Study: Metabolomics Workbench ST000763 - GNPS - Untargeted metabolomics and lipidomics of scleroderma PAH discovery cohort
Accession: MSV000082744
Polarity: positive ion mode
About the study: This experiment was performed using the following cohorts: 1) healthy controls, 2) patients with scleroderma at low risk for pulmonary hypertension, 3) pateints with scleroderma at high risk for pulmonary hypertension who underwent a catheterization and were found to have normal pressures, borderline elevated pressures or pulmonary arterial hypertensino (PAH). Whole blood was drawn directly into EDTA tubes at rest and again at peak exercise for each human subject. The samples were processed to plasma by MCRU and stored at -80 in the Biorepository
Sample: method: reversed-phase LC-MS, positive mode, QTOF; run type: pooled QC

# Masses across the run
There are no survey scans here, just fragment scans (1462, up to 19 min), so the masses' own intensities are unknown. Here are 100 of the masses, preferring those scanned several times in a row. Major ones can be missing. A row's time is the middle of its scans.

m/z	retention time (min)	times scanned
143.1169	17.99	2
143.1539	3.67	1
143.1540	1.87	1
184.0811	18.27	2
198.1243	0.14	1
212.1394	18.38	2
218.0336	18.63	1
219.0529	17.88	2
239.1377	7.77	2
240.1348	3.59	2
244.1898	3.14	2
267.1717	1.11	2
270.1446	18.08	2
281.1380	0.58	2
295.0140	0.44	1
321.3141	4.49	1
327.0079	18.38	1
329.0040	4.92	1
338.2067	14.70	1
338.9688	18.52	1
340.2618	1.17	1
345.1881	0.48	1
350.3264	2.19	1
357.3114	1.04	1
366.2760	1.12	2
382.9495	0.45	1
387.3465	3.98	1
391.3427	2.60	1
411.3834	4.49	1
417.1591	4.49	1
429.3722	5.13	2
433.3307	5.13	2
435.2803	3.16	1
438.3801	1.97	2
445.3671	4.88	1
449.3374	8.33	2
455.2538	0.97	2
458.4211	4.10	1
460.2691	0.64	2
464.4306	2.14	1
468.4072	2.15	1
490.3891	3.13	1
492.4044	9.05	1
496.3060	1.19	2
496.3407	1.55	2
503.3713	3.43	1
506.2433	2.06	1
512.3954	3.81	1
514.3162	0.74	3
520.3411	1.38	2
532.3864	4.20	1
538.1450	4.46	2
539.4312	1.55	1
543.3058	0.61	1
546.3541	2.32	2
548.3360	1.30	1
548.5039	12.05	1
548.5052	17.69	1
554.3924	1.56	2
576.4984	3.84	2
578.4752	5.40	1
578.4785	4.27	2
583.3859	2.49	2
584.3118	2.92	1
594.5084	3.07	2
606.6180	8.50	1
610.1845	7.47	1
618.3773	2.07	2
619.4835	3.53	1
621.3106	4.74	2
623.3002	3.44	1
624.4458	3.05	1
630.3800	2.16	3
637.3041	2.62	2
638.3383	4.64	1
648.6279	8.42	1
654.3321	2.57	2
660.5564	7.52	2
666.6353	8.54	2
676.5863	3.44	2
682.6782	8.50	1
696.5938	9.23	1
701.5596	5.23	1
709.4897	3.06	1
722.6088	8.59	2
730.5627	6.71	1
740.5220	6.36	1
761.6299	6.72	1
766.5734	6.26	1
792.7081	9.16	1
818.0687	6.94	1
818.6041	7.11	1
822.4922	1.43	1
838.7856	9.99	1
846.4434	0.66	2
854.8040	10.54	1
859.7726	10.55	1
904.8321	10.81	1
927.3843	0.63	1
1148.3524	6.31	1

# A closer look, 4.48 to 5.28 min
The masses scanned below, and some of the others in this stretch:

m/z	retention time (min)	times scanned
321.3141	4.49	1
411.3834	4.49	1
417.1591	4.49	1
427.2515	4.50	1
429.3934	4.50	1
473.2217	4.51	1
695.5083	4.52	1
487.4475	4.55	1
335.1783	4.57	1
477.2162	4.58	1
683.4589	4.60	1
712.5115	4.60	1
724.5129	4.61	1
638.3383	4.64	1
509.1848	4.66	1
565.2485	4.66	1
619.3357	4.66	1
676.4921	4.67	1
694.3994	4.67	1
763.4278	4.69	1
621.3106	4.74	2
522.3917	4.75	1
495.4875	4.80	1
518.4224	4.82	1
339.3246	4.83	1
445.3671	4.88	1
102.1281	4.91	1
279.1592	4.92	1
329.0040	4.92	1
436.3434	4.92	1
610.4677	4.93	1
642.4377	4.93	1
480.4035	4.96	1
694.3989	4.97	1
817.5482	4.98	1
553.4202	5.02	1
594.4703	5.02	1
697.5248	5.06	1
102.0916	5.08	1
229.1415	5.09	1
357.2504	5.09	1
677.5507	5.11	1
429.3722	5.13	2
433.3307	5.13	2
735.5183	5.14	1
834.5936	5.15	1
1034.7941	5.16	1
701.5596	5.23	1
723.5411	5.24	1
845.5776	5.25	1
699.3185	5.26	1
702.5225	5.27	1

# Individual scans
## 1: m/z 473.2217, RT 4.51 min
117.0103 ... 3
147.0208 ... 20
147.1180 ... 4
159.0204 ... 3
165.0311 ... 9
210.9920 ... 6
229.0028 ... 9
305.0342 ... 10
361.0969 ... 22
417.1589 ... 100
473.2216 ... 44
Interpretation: Ranked ion formulas (unconfirmed): C23H39O6P2+ 0.22. Mass differences fit C4H8 to 417.1589.

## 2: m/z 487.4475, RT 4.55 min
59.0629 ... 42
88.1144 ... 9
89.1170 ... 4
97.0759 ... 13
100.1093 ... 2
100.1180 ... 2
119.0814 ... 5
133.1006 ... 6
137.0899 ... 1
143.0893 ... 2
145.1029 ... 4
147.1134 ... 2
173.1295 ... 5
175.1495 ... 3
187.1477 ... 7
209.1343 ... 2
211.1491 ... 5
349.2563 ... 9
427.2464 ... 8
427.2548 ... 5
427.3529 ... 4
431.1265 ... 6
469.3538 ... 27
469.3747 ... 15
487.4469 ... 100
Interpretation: Small ions: 133.1006 C10H13+, 119.0814 C4H11N2O2+, 97.0759 C5H9N2+.

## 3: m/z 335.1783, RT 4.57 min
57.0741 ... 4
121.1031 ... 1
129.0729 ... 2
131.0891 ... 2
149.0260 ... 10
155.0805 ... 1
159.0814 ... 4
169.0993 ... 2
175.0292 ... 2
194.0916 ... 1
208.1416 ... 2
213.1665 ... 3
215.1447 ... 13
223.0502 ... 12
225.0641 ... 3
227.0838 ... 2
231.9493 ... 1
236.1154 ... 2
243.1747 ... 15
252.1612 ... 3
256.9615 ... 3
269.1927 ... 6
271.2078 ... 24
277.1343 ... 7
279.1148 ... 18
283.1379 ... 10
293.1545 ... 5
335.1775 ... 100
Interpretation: Tentative composition C19H28O3P+. Possibly formed in the source.

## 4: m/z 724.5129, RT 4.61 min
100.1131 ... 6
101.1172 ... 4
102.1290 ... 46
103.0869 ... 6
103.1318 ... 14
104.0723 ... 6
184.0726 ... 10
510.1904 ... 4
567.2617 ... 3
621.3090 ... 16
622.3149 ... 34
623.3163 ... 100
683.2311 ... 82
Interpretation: Small ions: 103.0869 C4H11N2O+, 100.1131 C6H14N+.

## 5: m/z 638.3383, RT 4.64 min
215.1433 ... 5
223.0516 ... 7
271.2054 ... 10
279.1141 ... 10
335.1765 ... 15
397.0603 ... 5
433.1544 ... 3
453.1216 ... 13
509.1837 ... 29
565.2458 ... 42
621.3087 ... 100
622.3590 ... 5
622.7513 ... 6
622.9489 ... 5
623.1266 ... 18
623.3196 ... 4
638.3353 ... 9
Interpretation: Tentative composition C33H54NO7P2+.
Structure candidates for C33H50O7P2 [M+NH4]+, most likely first:
CC(C)(C)c1ccc(OP2OCC3(CO2)COP(=O)(Oc2ccc(C(C)(C)C)cc2C(C)(C)C)OC3)c(C(C)(C)C)c1 0.39
not listed 0.61
Peak formulas, by exact mass:
638.3353 C33H54NO7P2+ precursor
621.3087 C33H51O7P2+ (NH3 lost)
565.2458 C29H43O7P2+ (C4H11N lost)
509.1837 C25H35O7P2+
453.1216 C21H27O7P2+
397.0603 C17H19O7P2+
271.2054 C19H27O+
223.0516 C11H12O3P+
215.1433 C15H19O+

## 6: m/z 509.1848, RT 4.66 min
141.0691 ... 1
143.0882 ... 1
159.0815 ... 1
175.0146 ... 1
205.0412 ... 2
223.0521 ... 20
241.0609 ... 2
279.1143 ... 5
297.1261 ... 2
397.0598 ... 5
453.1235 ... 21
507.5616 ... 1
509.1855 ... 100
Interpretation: Likely metal adduct ion.

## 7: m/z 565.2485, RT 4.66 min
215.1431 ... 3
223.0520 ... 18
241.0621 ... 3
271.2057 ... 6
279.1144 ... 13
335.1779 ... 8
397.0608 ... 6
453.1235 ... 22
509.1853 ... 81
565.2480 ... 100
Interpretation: Tentative composition C29H43O7P2+.
Peak formulas, by exact mass:
565.2480 C29H43O7P2+ precursor
509.1853 C25H35O7P2+ (C4H8 lost)
453.1235 C21H27O7P2+
397.0608 C17H19O7P2+
279.1144 C15H20O3P+
271.2057 C19H27O+
223.0520 C11H12O3P+
215.1431 C15H19O+

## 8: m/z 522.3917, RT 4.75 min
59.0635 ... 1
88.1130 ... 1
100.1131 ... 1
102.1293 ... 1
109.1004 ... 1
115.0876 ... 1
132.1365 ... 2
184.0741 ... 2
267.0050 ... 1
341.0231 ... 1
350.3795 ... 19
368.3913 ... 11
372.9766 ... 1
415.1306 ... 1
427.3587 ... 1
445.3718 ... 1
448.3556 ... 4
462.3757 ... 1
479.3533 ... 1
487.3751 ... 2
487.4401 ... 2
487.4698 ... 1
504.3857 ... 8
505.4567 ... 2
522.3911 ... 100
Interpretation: Tentatively the lipid LPE O-22:1 (C27H56NO6P, [M+H]+). A better scan would help confirm this.
Peak formulas, by exact mass:
522.3911 C27H57NO6P+ precursor
448.3556 C24H51NO4P+ (C3H6O2 lost)
368.3913 C24H50NO+
350.3795 C24H48N+
184.0741 C5H15NO4P+

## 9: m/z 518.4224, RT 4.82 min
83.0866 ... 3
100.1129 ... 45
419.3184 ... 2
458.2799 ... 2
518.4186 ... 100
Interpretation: Ranked ion formulas (unconfirmed): C29H60NO4S+ 0.36; C32H56NO4+ 0.20. Small ions: 100.1129 C6H14N+, 83.0866 C6H11+.

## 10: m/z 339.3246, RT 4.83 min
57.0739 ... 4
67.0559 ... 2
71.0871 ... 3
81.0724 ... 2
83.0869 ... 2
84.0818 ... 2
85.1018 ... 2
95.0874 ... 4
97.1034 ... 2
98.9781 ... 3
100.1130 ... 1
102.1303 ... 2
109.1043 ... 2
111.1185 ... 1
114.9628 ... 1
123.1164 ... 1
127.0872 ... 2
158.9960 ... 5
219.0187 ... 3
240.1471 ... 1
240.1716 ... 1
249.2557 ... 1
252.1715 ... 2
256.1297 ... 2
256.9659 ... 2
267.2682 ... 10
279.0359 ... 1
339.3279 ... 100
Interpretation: Small ions: 127.0872 C6H11N2O+, 123.1164 C9H15+, 100.1130 C6H14N+, 85.1018 C6H13+, 84.0818 C5H10N+.

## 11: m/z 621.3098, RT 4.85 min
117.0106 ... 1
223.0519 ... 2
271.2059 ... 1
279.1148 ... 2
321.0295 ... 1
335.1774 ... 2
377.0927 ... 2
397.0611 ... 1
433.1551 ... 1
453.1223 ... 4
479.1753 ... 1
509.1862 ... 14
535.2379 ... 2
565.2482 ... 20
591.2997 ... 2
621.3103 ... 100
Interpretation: C33H51O7P2+; most likely C33H50O7P2 as [M+H]+. No structure assigned.
Peak formulas, by exact mass:
621.3103 C33H51O7P2+ precursor
591.2997 C32H49O6P2+ (CH2O lost)
565.2482 C29H43O7P2+ (C4H8 lost)
535.2379 C28H41O6P2+ (C5H10O lost)
509.1862 C25H35O7P2+
479.1753 C24H33O6P2+
453.1223 C21H27O7P2+
433.1551 C19H31O7P2+
397.0611 C17H19O7P2+
377.0927 C15H23O7P2+
335.1774 C19H28O3P+
321.0295 C11H15O7P2+
279.1148 C15H20O3P+
271.2059 C19H27O+
223.0519 C11H12O3P+

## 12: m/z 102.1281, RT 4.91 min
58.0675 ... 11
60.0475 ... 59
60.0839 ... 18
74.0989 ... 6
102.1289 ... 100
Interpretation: Tentative composition C6H16N+.

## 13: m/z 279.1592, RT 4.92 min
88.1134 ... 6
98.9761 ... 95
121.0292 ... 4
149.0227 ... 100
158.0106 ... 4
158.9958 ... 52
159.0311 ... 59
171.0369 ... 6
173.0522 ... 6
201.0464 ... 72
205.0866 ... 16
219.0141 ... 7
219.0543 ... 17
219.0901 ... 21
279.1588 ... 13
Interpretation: Likely calcium adduct ion: CaC10H27N2O4+.

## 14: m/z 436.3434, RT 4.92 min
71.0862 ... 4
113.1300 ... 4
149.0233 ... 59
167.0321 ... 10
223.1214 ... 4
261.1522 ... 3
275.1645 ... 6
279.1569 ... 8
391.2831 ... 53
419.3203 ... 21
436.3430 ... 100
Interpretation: Tentative composition C26H46NO4+. A better scan would help confirm this.
Structure candidates for C26H42O4 [M+NH4]+, most likely first:
Dinonyl phthalate, CCCCCCCCCOC(=O)c1ccccc1C(=O)OCCCCCCCCC 0.14
Octyl decyl phthalate, CCCCCCCCCCOC(=O)c1ccccc1C(=O)OCCCCCCCC 0.09
1-O-heptyl 2-O-undecyl benzene-1,2-dicarboxylate, CCCCCCCCCCCOC(=O)c1ccccc1C(=O)OCCCCCCC 0.05
2-octadecoxycarbonylbenzoic acid, CCCCCCCCCCCCCCCCCCOC(=O)c1ccccc1C(=O)O 0.03
not listed 0.69
Peak formulas, by exact mass:
436.3430 C26H46NO4+ precursor
391.2831 C24H39O4+ (C2H7N lost)
149.0233 C8H5O3+
71.0862 C5H11+

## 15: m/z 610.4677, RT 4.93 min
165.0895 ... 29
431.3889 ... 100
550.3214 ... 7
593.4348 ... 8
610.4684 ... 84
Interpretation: C35H64NO7+; most likely C35H60O7 as [M+NH4]+. No structure assigned. A better scan would help confirm this.
Structure candidates for C35H60O7 [M+NH4]+, most likely first:
Cc1c(C)c2c(c(C)c1OC1OC(CO)C(O)C(O)C1O)CCC(C)(CCCC(C)CCCC(C)CCCC(C)C)O2 0.33
Cc1c(C)c2c(c(C)c1OC1OC(C(O)CO)C(O)C1O)CCC(C)(CCCC(C)CCCC(C)CCCC(C)C)O2 0.03
not listed 0.64
Peak formulas, by exact mass:
610.4684 C35H64NO7+ precursor
431.3889 C29H51O2+

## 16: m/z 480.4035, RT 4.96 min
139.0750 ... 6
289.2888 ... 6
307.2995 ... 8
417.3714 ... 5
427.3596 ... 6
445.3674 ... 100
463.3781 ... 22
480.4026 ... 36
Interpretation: Tentative composition C29H54NO4+.
Peak formulas, by exact mass:
480.4026 C29H54NO4+ precursor
463.3781 C29H51O4+ (NH3 lost)
445.3674 C29H49O3+ (H2O + NH3 lost)
427.3596 C29H47O2+ (2 H2O + NH3 lost)
417.3714 C28H49O2+ (CH5NO2 lost)
307.2995 C21H39O+
289.2888 C21H37+
139.0750 C8H11O2+

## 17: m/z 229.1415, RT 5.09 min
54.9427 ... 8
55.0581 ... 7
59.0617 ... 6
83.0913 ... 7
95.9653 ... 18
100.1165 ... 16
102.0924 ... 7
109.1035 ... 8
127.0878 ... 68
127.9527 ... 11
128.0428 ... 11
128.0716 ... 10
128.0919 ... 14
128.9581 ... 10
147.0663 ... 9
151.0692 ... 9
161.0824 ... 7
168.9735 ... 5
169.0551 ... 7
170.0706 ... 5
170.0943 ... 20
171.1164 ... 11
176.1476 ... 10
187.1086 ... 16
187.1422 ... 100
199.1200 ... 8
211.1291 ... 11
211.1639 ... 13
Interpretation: Unassigned.

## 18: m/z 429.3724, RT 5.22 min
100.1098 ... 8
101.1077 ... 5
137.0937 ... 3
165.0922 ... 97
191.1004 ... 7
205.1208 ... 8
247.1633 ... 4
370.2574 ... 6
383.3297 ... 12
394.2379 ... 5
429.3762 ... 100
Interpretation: Composition C29H49O2+; not identified further. A better scan would help confirm this.
Peak formulas, by exact mass:
429.3762 C29H49O2+ precursor
383.3297 C27H43O+ (C2H6O lost)
165.0922 C10H13O2+

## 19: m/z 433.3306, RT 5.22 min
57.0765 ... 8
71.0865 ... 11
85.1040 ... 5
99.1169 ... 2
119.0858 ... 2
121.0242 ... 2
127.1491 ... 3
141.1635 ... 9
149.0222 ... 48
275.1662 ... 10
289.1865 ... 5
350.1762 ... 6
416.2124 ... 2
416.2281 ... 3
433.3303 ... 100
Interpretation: Composition C27H45O4+; not identified further. A better scan would help confirm this.

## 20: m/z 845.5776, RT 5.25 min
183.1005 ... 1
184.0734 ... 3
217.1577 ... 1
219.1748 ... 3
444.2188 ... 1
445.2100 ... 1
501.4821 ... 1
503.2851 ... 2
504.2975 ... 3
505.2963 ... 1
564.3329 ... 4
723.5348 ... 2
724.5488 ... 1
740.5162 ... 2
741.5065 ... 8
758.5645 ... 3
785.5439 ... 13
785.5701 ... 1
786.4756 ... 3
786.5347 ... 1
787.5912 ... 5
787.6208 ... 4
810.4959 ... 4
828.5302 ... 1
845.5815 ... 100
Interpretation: Tentative composition C48H82N2O8P+. This ion alone may not settle the call.

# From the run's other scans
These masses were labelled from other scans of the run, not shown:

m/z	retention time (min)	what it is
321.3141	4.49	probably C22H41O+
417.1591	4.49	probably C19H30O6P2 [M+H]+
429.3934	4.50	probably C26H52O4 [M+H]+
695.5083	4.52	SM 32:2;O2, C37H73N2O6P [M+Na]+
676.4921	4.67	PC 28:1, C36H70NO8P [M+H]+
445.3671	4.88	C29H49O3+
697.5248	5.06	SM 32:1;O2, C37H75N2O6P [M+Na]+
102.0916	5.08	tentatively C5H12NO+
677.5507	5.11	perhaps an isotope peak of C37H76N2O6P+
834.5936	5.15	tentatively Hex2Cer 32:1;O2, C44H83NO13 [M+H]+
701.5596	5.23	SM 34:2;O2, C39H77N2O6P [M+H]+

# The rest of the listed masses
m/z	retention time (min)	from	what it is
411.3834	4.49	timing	probably [M+H-H2O]+ of the molecule that gives 429.3934 (C26H52O4)
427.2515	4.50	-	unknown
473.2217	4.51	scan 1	unknown
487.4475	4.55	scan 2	unknown
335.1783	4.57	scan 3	tentatively C19H28O3P+
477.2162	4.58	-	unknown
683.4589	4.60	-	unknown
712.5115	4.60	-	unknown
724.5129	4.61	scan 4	unknown
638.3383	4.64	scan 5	tentatively C33H54NO7P2+
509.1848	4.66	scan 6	probably a metal adduct ion
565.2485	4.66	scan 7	tentatively C29H43O7P2+
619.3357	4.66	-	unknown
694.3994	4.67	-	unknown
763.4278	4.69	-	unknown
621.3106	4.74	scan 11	probably C33H50O7P2 [M+H]+
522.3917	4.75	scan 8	tentatively LPE O-22:1, C27H56NO6P [M+H]+
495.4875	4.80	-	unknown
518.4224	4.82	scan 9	unknown
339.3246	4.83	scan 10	unknown
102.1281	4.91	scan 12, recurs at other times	tentatively C6H16N+ (perhaps background, or a peak's tail)
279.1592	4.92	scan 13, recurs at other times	probably a calcium adduct ion (perhaps background, or a peak's tail)
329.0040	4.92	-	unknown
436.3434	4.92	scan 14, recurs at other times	tentatively C26H46NO4+ (perhaps background, or a peak's tail)
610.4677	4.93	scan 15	probably C35H60O7 [M+NH4]+
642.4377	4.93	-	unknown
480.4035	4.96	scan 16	tentatively C29H54NO4+
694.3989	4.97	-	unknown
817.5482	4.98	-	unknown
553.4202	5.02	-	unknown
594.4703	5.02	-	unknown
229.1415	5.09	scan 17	unknown
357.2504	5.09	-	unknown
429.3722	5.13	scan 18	probably C29H49O2+
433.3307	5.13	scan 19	probably C27H45O4+
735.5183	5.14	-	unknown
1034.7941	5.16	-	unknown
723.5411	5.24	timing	probably [M+Na]+ of the molecule that gives 701.5596 (SM 34:2;O2)
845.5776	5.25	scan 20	tentatively C48H82N2O8P+
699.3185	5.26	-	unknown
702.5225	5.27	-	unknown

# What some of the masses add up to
- At 4.50 min, 2 masses probably come from one molecule, C26H52O4: 429.3934 [M+H]+ and 411.3834 [M+H-H2O]+.
- At 5.23 min, 2 masses probably come from one molecule, SM 34:2;O2 (C39H77N2O6P): 701.5596 [M+H]+ and 723.5411 [M+Na]+.